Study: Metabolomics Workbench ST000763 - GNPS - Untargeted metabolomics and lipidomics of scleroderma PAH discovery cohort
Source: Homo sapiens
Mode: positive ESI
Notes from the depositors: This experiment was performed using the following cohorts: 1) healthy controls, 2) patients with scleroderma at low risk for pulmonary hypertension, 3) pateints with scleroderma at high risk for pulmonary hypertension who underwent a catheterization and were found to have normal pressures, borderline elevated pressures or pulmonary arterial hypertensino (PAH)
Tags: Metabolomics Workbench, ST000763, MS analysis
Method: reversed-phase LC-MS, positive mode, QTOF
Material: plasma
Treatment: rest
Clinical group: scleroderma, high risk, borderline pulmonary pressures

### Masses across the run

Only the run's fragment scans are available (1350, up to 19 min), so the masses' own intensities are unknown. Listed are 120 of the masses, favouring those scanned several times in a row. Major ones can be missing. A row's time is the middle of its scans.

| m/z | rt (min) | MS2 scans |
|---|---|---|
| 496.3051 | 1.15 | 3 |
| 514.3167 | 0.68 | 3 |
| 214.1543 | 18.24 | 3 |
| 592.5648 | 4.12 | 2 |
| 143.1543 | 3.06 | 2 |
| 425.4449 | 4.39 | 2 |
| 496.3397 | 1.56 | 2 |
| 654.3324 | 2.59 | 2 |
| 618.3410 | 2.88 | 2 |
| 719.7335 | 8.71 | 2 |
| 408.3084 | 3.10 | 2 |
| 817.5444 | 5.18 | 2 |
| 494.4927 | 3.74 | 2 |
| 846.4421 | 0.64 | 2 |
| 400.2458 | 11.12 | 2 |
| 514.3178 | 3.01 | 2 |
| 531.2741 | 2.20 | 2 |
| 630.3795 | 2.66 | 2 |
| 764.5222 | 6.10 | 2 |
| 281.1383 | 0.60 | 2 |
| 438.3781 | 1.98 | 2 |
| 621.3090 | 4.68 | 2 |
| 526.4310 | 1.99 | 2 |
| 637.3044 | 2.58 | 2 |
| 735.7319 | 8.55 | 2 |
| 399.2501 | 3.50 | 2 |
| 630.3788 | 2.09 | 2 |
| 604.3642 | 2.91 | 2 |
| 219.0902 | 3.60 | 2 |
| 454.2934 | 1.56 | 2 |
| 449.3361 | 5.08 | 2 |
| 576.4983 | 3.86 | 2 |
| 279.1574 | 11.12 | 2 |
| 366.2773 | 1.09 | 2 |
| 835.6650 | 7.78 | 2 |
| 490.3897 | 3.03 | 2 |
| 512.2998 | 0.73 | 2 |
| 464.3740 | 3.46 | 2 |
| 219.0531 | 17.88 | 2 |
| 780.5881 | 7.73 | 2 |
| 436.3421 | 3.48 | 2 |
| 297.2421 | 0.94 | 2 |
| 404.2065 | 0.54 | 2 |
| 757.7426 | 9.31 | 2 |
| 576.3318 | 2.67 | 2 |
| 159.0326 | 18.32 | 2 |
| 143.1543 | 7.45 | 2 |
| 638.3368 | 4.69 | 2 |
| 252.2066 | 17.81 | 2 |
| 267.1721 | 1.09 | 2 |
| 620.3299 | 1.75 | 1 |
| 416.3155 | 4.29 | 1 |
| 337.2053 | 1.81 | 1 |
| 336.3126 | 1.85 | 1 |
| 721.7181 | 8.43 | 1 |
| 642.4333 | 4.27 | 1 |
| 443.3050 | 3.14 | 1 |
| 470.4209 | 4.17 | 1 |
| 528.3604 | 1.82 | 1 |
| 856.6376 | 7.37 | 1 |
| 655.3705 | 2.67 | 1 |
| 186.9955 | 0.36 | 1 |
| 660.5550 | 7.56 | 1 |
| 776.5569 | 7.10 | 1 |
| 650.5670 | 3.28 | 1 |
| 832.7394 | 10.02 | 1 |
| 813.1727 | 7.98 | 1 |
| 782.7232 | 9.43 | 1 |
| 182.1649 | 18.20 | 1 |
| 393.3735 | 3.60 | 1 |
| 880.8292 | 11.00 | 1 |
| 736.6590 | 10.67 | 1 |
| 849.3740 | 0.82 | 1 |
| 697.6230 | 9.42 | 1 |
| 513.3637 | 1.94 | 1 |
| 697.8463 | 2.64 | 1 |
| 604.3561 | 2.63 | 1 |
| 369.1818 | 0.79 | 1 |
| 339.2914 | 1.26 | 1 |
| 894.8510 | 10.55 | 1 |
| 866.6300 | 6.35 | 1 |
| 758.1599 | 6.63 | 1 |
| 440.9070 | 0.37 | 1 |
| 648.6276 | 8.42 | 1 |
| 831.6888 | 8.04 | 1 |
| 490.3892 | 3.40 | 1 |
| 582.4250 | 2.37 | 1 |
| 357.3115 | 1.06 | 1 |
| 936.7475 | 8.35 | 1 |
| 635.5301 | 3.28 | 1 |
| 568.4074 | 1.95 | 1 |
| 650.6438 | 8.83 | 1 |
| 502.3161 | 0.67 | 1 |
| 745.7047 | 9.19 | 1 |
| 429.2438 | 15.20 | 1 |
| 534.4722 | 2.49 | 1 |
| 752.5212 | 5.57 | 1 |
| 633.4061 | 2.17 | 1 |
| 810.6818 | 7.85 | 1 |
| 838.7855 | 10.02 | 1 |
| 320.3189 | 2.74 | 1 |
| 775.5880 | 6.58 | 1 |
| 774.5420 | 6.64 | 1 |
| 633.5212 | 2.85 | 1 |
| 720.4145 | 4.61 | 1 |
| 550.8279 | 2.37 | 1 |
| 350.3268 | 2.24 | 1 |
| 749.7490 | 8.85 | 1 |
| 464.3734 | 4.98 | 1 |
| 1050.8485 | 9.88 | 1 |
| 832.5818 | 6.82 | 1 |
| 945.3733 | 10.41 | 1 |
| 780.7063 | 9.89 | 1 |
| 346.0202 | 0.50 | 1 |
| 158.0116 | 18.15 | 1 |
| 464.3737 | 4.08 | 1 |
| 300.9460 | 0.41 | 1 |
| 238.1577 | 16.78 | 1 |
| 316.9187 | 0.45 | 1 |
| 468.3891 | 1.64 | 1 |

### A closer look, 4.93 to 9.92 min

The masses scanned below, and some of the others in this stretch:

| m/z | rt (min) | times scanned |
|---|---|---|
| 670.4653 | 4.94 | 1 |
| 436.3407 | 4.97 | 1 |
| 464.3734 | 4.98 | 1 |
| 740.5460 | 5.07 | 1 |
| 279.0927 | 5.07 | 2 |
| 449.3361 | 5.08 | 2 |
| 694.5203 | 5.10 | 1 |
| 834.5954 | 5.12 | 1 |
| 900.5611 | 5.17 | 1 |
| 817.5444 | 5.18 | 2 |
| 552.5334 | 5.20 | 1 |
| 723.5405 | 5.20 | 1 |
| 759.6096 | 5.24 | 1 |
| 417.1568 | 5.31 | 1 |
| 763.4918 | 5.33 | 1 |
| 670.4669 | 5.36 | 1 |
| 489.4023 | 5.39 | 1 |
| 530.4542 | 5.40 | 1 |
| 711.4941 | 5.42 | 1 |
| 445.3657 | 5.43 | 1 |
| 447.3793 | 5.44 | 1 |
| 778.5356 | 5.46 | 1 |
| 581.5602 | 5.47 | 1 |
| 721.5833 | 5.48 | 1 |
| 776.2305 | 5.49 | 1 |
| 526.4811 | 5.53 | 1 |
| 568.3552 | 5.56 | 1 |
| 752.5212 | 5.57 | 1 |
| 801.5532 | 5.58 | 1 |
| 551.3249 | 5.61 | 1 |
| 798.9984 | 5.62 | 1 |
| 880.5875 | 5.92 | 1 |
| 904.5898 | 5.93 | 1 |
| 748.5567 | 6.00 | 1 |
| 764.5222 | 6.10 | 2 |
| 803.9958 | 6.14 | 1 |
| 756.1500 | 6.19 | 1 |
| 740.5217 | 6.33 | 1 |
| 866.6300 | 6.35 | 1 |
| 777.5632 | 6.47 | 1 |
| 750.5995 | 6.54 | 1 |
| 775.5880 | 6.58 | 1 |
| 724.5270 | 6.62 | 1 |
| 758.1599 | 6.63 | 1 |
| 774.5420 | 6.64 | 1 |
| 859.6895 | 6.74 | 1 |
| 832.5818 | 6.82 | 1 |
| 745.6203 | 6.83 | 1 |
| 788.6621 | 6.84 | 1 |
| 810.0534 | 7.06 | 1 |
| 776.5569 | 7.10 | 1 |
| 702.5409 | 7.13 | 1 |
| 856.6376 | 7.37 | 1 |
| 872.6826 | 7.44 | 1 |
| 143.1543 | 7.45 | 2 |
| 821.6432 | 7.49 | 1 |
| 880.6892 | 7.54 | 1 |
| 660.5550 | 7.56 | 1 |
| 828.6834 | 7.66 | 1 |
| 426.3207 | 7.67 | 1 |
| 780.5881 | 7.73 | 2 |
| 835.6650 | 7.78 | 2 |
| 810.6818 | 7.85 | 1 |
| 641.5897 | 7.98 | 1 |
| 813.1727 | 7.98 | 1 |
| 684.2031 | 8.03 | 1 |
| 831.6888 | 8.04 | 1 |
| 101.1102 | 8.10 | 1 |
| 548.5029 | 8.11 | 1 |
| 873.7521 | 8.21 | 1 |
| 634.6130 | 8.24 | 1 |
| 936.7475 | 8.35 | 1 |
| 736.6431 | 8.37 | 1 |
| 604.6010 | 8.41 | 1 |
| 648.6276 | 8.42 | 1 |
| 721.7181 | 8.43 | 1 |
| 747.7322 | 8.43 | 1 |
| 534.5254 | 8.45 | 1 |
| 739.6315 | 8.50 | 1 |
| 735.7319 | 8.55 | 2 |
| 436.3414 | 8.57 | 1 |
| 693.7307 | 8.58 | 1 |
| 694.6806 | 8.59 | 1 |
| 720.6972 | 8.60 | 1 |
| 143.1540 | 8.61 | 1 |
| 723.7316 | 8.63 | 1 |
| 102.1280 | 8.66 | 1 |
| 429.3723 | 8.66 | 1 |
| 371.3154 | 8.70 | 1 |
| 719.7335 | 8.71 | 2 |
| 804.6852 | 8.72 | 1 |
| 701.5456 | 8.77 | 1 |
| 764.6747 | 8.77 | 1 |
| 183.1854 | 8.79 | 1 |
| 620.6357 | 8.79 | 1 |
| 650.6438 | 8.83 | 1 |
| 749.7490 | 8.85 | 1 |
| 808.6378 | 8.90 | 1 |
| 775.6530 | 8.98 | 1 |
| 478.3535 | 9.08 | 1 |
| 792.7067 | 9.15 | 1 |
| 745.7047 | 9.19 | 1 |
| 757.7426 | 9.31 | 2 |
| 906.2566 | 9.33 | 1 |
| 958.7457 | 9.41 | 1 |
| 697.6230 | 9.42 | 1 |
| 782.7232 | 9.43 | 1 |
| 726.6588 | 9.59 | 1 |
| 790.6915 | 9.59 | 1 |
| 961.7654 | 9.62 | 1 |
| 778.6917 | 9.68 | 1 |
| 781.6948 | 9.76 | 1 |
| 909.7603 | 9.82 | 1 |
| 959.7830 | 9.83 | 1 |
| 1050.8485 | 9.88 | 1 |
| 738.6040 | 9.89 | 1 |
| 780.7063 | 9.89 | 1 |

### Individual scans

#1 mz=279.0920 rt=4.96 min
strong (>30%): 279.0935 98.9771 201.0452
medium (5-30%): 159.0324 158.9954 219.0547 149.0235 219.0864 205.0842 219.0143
Reads as metal adduct ion. Estimated probability 0.56.

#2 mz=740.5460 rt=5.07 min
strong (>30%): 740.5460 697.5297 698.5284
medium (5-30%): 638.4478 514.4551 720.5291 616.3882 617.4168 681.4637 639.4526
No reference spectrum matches. No formula scored well.

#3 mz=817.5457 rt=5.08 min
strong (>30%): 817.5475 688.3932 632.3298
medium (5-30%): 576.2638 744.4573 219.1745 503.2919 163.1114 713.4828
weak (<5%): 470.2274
Best ion formula, uncertain: C48H73N4O7+. This scan alone may not settle the call. Estimated probability 0.66.
Peak formulas, by exact mass: 817.5475 C48H73N4O7+ precursor; 744.4573 C44H62N3O7+ loss of C4H11N; 688.3932 C40H54N3O7+; 632.3298 C36H46N3O7+; 503.2919 C31H39N2O4+; 470.2274 C25H32N3O6+; 219.1745 C15H23O+; 163.1114 C11H15O+

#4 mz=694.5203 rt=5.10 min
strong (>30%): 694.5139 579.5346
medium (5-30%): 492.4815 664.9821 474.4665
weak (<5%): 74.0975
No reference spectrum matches. Ranked ion formulas (unconfirmed): C40H72NO8+ 0.10.

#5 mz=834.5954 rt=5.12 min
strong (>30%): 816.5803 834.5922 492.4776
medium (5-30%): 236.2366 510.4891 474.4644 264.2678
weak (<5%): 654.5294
A weak lead: Hex2Cer 32:1;O2, C44H83NO13, [M+H]+. Estimated probability 0.57.
Peak formulas, by exact mass: 834.5922 C44H84NO13+ precursor; 816.5803 C44H82NO12+ loss of H2O; 654.5294 C38H72NO7+; 510.4891 C32H64NO3+; 492.4776 C32H62NO2+; 264.2678 C18H34N+; 236.2366 C16H30N+

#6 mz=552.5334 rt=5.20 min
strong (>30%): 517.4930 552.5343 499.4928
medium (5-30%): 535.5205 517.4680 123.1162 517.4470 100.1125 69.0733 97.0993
Best ion formula, uncertain: C35H70NO3+.

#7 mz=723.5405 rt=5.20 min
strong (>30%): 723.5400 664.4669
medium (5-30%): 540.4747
A weak lead: SM 34:2;O2, C39H77N2O6P, [M+Na]+. Estimated probability 0.55.
Peak formulas, by exact mass: 723.5400 C39H77N2NaO6P+ precursor; 664.4669 C36H68NNaO6P+ loss of C3H9N

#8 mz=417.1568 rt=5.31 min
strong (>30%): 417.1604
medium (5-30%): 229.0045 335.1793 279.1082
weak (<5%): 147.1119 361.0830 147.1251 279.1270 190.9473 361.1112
[M+H]+ of C19H30O6P2; best candidate, uncertain: CC(C)(C)c1ccc(OP2OCC3(COP(O)OC3)CO2)c(C(C)(C)C)c1. This scan alone may not settle the call. Estimated probability 0.69.
Candidates for C19H30O6P2 [M+H]+, with the chance of each: CC(C)(C)c1ccc(OP2OCC3(COP(O)OC3)CO2)c(C(C)(C)C)c1: 69%; something else: 31%
Peak formulas, by exact mass: 417.1604 C19H31O6P2+ precursor; 335.1793 C19H28O3P+ loss of H3O3P; 279.1270 C12H25O3P2+

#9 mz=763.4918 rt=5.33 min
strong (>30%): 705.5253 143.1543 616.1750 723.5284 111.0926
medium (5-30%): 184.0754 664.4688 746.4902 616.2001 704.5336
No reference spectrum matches. No formula scored well. Small ions: 143.1543 C8H19N2+, 111.0926 C6H11N2+.

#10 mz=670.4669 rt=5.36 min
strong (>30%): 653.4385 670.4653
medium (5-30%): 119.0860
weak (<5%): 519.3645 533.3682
Likely formula C40H60O7 ([M+NH4]+, ion C40H64NO7+). Estimated probability 0.79.
Peak formulas, by exact mass: 670.4653 C40H64NO7+ precursor; 653.4385 C40H61O7+ loss of NH3; 119.0860 C9H11+

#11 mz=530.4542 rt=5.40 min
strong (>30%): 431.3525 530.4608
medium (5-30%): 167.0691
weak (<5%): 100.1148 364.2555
The ion is C34H60NO3+. This scan alone may not settle the call. Estimated probability 0.94.
Peak formulas, by exact mass: 530.4608 C34H60NO3+ precursor; 431.3525 C28H47O3+ loss of C6H13N

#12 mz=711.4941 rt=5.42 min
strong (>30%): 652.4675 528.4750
Best ion formula, uncertain: C42H67N2O7+. Another ion of the same compound would help confirm this. Estimated probability 0.83.
Peak formulas, by exact mass: 652.4675 C41H64O6+•

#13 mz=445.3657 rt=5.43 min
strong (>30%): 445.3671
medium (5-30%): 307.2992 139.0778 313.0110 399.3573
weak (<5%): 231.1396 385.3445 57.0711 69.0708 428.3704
The ion is C29H49O3+. This scan alone may not settle the call. Estimated probability 0.94.
Peak formulas, by exact mass: 445.3671 C29H49O3+ precursor; 385.3445 C27H45O+ loss of C2H4O2; 307.2992 C21H39O+; 231.1396 C15H19O2+; 69.0708 C5H9+; 57.0711 C4H9+

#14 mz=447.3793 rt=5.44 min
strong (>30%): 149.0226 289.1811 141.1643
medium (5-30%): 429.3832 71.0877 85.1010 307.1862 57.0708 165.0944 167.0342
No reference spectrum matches. No formula scored well. Small ions: 141.1643 C10H21+, 85.1010 C6H13+, 57.0708 C4H9+.

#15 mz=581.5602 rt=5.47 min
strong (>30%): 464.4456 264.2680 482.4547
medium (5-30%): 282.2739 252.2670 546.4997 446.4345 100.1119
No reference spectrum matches. Ranked ion formulas (unconfirmed): C36H73N2O3+ 0.53. If right, neutral C36H72N2O3, [M+H]+. Under C36H73N2O3+: assigned product ions: 482.4547 C30H60NO3+, 464.4456 C30H58NO2+, 264.2680 C18H34N+, 100.1119 C6H14N+.

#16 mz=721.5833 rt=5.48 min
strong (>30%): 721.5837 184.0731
Likely formula C39H81N2O7P ([M+H]+, ion C39H82N2O7P+). Estimated probability 0.85.
Peak formulas, by exact mass: 721.5837 C39H82N2O7P+ precursor; 184.0731 C5H15NO4P+

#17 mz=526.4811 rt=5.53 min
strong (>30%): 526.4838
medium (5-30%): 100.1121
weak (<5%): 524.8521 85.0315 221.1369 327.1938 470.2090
Best ion formula, uncertain: C32H64NO4+. This scan alone may not settle the call. Estimated probability 0.90.
Peak formulas, by exact mass: 526.4838 C32H64NO4+ precursor; 100.1121 C6H14N+

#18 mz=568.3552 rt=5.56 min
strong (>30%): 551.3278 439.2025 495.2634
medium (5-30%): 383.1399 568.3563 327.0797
Likely formula C34H47O4P ([M+NH4]+, ion C34H51NO4P+). Estimated probability 0.90.
Candidates for C34H47O4P [M+NH4]+, with the chance of each: bis(2,4-ditert-butylphenyl) phenyl phosphate, CC(C)(C)c1ccc(OP(=O)(Oc2ccccc2)Oc2ccc(C(C)(C)C)cc2C(C)(C)C)c(C(C)(C)C)c1: 22%; CC(C)(C)c1ccc(OP(=O)(Oc2ccc(C(C)(C)C)cc2)Oc2ccc(C(C)(C)C)cc2C(C)(C)C)cc1 (in silico): 12%; something else: 66%
Peak formulas, by exact mass: 568.3563 C34H51NO4P+ precursor; 551.3278 C34H48O4P+ loss of NH3; 495.2634 C30H40O4P+ loss of C4H11N; 439.2025 C26H32O4P+; 383.1399 C22H24O4P+; 327.0797 C18H16O4P+

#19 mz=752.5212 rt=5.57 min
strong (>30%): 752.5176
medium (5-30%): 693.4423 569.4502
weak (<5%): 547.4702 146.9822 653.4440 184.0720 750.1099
The ion is C40H76NNaO8P+. Estimated probability 0.98. Likely class: Glycerophospholipids.
Peak formulas, by exact mass: 752.5176 C40H76NNaO8P+ precursor; 146.9822 C2H5NaO4P+

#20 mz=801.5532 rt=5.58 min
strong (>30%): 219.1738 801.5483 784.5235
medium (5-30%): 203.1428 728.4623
[M+NH4]+ of C48H69N3O6; best candidate, uncertain: Irganox 3114, CC(C)(C)c1cc(Cn2c(=O)n(Cc3cc(C(C)(C)C)c(O)c(C(C)(C)C)c3)c(=O)n(Cc3cc(C(C)(C)C)c(O)c(C(C)(C)C)c3)c2=O)cc(C(C)(C)C)c1O. Estimated probability 0.66. Likely class: Benzene and substituted derivatives.
Candidates for C48H69N3O6 [M+NH4]+, with the chance of each: Irganox 3114, CC(C)(C)c1cc(Cn2c(=O)n(Cc3cc(C(C)(C)C)c(O)c(C(C)(C)C)c3)c(=O)n(Cc3cc(C(C)(C)C)c(O)c(C(C)(C)C)c3)c2=O)cc(C(C)(C)C)c1O: 66%; something else: 34%
Peak formulas, by exact mass: 801.5483 C48H73N4O6+ precursor; 784.5235 C48H70N3O6+ loss of NH3; 728.4623 C44H62N3O6+ loss of C4H11N; 219.1738 C15H23O+; 203.1428 C14H19O+

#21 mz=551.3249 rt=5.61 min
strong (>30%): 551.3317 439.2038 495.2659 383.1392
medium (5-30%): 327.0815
Appears at about the same time as scan 18, and together they fit one molecule, C34H47O4P, as [M+NH4]+ there and [M+H]+ here. [M+H]+ of C34H47O4P; best candidate, uncertain: bis(2,4-ditert-butylphenyl) phenyl phosphate, CC(C)(C)c1ccc(OP(=O)(Oc2ccccc2)Oc2ccc(C(C)(C)C)cc2C(C)(C)C)c(C(C)(C)C)c1. Estimated probability 0.55. Likely class: Organic phosphoric acids and derivatives.
Candidates for C34H47O4P [M+H]+, with the chance of each: bis(2,4-ditert-butylphenyl) phenyl phosphate, CC(C)(C)c1ccc(OP(=O)(Oc2ccccc2)Oc2ccc(C(C)(C)C)cc2C(C)(C)C)c(C(C)(C)C)c1: 55%; something else: 45%
Peak formulas, by exact mass: 551.3317 C34H48O4P+ precursor; 495.2659 C30H40O4P+ loss of C4H8; 439.2038 C26H32O4P+; 383.1392 C22H24O4P+

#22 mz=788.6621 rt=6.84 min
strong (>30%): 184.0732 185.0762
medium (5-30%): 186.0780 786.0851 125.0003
Best ion formula, uncertain: C44H91N3O6P+. Another ion of the same compound would help confirm this. Estimated probability 0.53.
Peak formulas, by exact mass: 125.0003 C2H6O4P+

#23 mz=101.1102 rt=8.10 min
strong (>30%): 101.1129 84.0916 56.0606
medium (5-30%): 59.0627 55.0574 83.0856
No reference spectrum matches. No formula scored well. Losses from the precursor: C3H6 to 59.0627.

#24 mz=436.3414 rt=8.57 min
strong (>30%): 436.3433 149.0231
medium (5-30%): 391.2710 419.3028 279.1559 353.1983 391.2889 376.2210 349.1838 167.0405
The ion is C26H46NO4+. This scan alone may not settle the call.

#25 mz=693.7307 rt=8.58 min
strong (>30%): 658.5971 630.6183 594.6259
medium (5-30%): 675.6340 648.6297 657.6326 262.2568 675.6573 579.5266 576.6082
Reads as inorganic or metal-containing ion. Estimated probability 0.80.

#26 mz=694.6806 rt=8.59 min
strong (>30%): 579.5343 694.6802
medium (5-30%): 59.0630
Reads as inorganic or metal-containing ion. Estimated probability 0.80.

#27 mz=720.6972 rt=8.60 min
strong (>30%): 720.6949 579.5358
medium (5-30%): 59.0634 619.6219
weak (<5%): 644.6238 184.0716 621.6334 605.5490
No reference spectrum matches. Ranked ion formulas (unconfirmed): C45H90N3O3+ 0.32.

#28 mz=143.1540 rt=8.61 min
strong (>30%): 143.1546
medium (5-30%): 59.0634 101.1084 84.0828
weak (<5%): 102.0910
Likely formula C8H18N2 ([M+H]+, ion C8H19N2+).

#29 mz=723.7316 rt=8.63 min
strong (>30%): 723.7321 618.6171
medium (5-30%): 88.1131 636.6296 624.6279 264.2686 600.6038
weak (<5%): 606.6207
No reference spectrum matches. Ranked ion formulas (unconfirmed): C46H95N2O3+ 0.47. Small ions: 88.1131 C5H14N+.

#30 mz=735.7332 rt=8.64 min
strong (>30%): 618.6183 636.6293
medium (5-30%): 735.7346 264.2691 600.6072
A weak lead: Cer 47:2;O2, C47H91NO3, [M+NH4]+. Estimated probability 0.69.
Peak formulas, by exact mass: 735.7346 C47H95N2O3+ precursor; 636.6293 C41H82NO3+ loss of C6H13N; 618.6183 C41H80NO2+; 264.2691 C18H34N+

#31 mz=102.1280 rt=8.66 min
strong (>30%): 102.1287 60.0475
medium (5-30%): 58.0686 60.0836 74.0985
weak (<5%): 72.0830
Best ion formula, uncertain: C6H16N+.

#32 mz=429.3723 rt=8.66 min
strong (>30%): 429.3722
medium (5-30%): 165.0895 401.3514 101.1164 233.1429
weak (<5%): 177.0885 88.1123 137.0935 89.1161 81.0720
The ion is C29H49O2+.

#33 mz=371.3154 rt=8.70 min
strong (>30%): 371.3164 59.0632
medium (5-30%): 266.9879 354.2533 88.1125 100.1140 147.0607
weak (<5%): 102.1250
The ion is C22H43O4+. This scan alone may not settle the call.

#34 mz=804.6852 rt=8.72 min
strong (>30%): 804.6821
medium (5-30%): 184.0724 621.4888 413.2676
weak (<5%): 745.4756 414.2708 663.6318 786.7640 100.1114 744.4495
Likely formula C46H94NO7P ([M+H]+, ion C46H95NO7P+). Estimated probability 0.87. Likely class: Glycerophospholipids.
Peak formulas, by exact mass: 804.6821 C46H95NO7P+ precursor; 663.6318 C43H83O4+; 621.4888 C34H70O7P+; 184.0724 C5H15NO4P+; 100.1114 C6H14N+

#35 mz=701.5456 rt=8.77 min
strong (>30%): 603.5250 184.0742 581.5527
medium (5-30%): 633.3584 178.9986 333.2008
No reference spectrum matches. Ranked ion formulas (unconfirmed): C40H78O7P+ 0.32.

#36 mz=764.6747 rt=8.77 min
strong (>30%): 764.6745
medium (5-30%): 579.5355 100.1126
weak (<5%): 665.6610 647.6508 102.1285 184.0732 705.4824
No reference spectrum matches. No formula scored well. Small ions: 102.1285 C6H16N+, 100.1126 C6H14N+.

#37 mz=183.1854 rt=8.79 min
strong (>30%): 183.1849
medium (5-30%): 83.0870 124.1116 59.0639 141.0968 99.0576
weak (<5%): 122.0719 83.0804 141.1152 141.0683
Likely formula C11H22N2 ([M+H]+, ion C11H23N2+).

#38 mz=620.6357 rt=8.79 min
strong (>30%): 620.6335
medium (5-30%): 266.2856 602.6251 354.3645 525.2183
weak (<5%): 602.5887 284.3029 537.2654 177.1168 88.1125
Likely formula C41H81NO2 ([M+H]+, ion C41H82NO2+). Estimated probability 0.84.
Candidates for C41H81NO2 [M+H]+, with the chance of each: CCCCCCCCCCCCCC=CC(O)C(C)NC(=O)CCCCCCCCCCCCCCCCCCCCCC (in silico): 14%; something else: 86%
Peak formulas, by exact mass: 620.6335 C41H82NO2+ precursor; 602.6251 C41H80NO+ loss of H2O; 266.2856 C18H36N+; 88.1125 C5H14N+

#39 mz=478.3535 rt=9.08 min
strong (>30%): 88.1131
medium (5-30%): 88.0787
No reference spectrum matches. Ranked ion formulas (unconfirmed): C28H48NO5+ 0.37. Small ions: 88.1131 C5H14N+.

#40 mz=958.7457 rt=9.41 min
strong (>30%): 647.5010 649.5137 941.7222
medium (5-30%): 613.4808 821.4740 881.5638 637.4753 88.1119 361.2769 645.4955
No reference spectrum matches. No formula scored well. Losses from the precursor: NH3 to 941.7222. Small ions: 88.1119 C5H14N+.

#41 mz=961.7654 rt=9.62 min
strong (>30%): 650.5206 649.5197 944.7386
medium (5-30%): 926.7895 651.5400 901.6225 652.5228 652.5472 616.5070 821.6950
Best ion formula, uncertain: C65H101O5+.

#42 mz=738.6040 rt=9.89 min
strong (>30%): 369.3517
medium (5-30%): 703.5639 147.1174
[M+NH4]+ of C47H76O5; a weak lead is CCCCCC(O)C=CC1C(O)CC(=O)C1CC=CCCCC(=O)OC1CCC2(C)C(=CCC3C2CCC2(C)C(C(C)CCCC(C)C)CCC32)C1 or something close to it. Estimated probability 0.51. Likely class: Steroids and steroid derivatives.
Candidates for C47H76O5 [M+NH4]+, with the chance of each: CCCCCC(O)C=CC1C(O)CC(=O)C1CC=CCCCC(=O)OC1CCC2(C)C(=CCC3C2CCC2(C)C(C(C)CCCC(C)C)CCC32)C1: 30%; something else: 70%
Peak formulas, by exact mass: 703.5639 C47H75O4+ loss of H2O + NH3; 369.3517 C27H45+; 147.1174 C11H15+

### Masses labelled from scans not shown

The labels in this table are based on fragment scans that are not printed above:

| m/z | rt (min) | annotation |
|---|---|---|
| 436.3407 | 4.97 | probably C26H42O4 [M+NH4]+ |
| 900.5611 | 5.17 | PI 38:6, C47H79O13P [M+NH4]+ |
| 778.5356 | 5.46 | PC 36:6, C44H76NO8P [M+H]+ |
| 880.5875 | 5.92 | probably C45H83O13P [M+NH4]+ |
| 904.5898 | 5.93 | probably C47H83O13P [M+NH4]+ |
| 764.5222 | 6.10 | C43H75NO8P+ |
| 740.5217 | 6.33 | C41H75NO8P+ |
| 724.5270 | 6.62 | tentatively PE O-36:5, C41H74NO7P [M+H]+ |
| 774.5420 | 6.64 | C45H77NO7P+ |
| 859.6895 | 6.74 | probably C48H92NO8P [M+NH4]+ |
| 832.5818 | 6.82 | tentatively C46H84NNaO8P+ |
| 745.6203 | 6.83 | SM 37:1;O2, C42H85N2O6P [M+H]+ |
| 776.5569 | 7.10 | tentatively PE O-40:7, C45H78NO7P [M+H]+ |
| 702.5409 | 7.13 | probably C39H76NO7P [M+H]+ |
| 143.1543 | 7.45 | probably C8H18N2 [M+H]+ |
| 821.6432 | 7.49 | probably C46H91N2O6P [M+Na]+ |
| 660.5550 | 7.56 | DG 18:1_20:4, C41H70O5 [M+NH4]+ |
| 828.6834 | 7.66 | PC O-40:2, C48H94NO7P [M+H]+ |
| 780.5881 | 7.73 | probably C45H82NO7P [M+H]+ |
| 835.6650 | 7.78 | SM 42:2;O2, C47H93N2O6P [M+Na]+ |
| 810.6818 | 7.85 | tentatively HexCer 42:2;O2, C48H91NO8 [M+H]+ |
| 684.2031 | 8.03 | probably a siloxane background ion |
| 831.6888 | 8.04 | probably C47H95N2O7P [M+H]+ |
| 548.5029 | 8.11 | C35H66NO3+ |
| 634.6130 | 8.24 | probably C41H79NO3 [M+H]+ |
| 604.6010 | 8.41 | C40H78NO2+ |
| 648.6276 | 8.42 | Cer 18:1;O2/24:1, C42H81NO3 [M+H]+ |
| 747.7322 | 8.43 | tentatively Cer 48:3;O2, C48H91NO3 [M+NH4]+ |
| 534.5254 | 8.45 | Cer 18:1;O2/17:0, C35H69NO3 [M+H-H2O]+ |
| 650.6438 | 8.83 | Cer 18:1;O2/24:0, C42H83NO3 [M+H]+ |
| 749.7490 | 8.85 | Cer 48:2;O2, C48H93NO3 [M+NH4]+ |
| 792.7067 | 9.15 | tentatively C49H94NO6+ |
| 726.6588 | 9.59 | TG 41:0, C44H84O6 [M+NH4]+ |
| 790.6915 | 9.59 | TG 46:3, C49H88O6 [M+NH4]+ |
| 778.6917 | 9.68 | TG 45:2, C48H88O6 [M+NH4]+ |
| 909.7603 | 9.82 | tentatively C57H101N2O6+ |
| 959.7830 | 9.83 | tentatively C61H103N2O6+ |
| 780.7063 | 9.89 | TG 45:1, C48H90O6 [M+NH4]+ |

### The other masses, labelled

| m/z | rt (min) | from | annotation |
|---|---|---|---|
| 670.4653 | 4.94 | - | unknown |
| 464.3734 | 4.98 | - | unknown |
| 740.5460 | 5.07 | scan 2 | unknown |
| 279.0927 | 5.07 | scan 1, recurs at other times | probably a metal adduct ion (perhaps background, or a peak's tail) |
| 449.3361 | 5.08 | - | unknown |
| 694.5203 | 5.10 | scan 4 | unknown |
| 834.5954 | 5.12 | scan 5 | tentatively Hex2Cer 32:1;O2, C44H83NO13 [M+H]+ |
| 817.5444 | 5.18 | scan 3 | tentatively C48H73N4O7+ |
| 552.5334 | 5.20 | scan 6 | tentatively C35H70NO3+ |
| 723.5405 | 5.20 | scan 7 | tentatively SM 34:2;O2, C39H77N2O6P [M+Na]+ |
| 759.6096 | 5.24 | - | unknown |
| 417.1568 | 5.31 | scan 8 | tentatively CC(C)(C)c1ccc(OP2OCC3(COP(O)OC3)CO2)c(C(C)(C)C)c1, C19H30O6P2 [M+H]+, usually a lab contaminant |
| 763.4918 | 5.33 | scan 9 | unknown |
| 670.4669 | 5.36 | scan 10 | probably C40H60O7 [M+NH4]+ |
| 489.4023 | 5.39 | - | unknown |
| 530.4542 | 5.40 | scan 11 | probably C34H60NO3+ |
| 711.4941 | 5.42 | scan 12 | tentatively C42H67N2O7+ |
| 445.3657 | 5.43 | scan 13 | probably C29H49O3+ |
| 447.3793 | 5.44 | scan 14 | unknown |
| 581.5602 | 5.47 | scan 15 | unknown |
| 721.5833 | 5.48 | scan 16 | probably C39H81N2O7P [M+H]+ |
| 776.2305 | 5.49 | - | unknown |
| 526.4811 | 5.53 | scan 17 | tentatively C32H64NO4+ |
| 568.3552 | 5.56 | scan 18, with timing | probably [M+NH4]+ of the molecule that gives 551.3249 (tentatively bis(2,4-ditert-butylphenyl) phenyl phosphate), usually a lab contaminant |
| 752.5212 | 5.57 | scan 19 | C40H76NNaO8P+ |
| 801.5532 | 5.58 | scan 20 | tentatively Irganox 3114, C48H69N3O6 [M+NH4]+, usually a lab contaminant |
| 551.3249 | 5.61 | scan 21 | tentatively bis(2,4-ditert-butylphenyl) phenyl phosphate, C34H47O4P [M+H]+, usually a lab contaminant |
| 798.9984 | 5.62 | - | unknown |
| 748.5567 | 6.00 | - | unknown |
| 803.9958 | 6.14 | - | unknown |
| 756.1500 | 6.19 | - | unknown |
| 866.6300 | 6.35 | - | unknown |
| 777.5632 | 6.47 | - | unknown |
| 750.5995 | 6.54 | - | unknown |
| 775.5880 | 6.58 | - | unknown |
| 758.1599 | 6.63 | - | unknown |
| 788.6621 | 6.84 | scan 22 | tentatively C44H91N3O6P+ |
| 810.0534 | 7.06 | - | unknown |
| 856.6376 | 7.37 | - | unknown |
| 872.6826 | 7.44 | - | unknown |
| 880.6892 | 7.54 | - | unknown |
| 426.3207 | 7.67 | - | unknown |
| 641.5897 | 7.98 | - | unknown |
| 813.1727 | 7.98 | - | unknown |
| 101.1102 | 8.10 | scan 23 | unknown |
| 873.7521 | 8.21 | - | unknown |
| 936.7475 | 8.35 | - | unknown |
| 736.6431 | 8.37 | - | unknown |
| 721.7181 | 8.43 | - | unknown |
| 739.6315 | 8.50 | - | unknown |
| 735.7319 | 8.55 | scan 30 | tentatively Cer 47:2;O2, C47H91NO3 [M+NH4]+ |
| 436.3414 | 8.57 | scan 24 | probably C26H46NO4+ |
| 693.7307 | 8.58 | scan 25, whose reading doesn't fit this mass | unknown |
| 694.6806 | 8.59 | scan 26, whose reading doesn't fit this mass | unknown |
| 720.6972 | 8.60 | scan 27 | unknown |
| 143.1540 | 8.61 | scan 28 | probably C8H18N2 [M+H]+ |
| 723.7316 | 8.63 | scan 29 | unknown |
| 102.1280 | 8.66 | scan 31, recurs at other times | tentatively C6H16N+ (perhaps background, or a peak's tail) |
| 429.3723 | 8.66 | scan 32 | probably C29H49O2+ |
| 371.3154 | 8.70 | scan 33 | probably C22H43O4+ |
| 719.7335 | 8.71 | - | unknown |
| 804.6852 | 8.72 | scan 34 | probably C46H94NO7P [M+H]+ |
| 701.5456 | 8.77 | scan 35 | unknown |
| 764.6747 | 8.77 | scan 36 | unknown |
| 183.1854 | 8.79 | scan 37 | probably C11H22N2 [M+H]+ |
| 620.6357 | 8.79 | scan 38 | probably C41H81NO2 [M+H]+ |
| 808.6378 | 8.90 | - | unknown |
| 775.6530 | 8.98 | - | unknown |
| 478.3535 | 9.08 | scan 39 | unknown |
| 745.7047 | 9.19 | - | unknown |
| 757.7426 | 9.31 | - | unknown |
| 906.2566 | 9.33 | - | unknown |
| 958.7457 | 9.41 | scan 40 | unknown |
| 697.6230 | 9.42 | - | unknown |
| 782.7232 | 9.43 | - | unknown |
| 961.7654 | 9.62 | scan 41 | tentatively C65H101O5+ |
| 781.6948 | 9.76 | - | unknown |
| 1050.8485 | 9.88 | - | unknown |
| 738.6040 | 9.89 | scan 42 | tentatively CCCCCC(O)C=CC1C(O)CC(=O)C1CC=CCCCC(=O)OC1CCC2(C)C(=CCC3C2CCC2(C)C(C(C)CCCC(C)C)CCC32)C1 or an isomer, C47H76O5 [M+NH4]+ |

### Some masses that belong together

- At 5.61 min, 2 masses probably come from one molecule, tentatively bis(2,4-ditert-butylphenyl) phenyl phosphate (C34H47O4P), usually a lab contaminant: 551.3249 [M+H]+ and 568.3552 [M+NH4]+.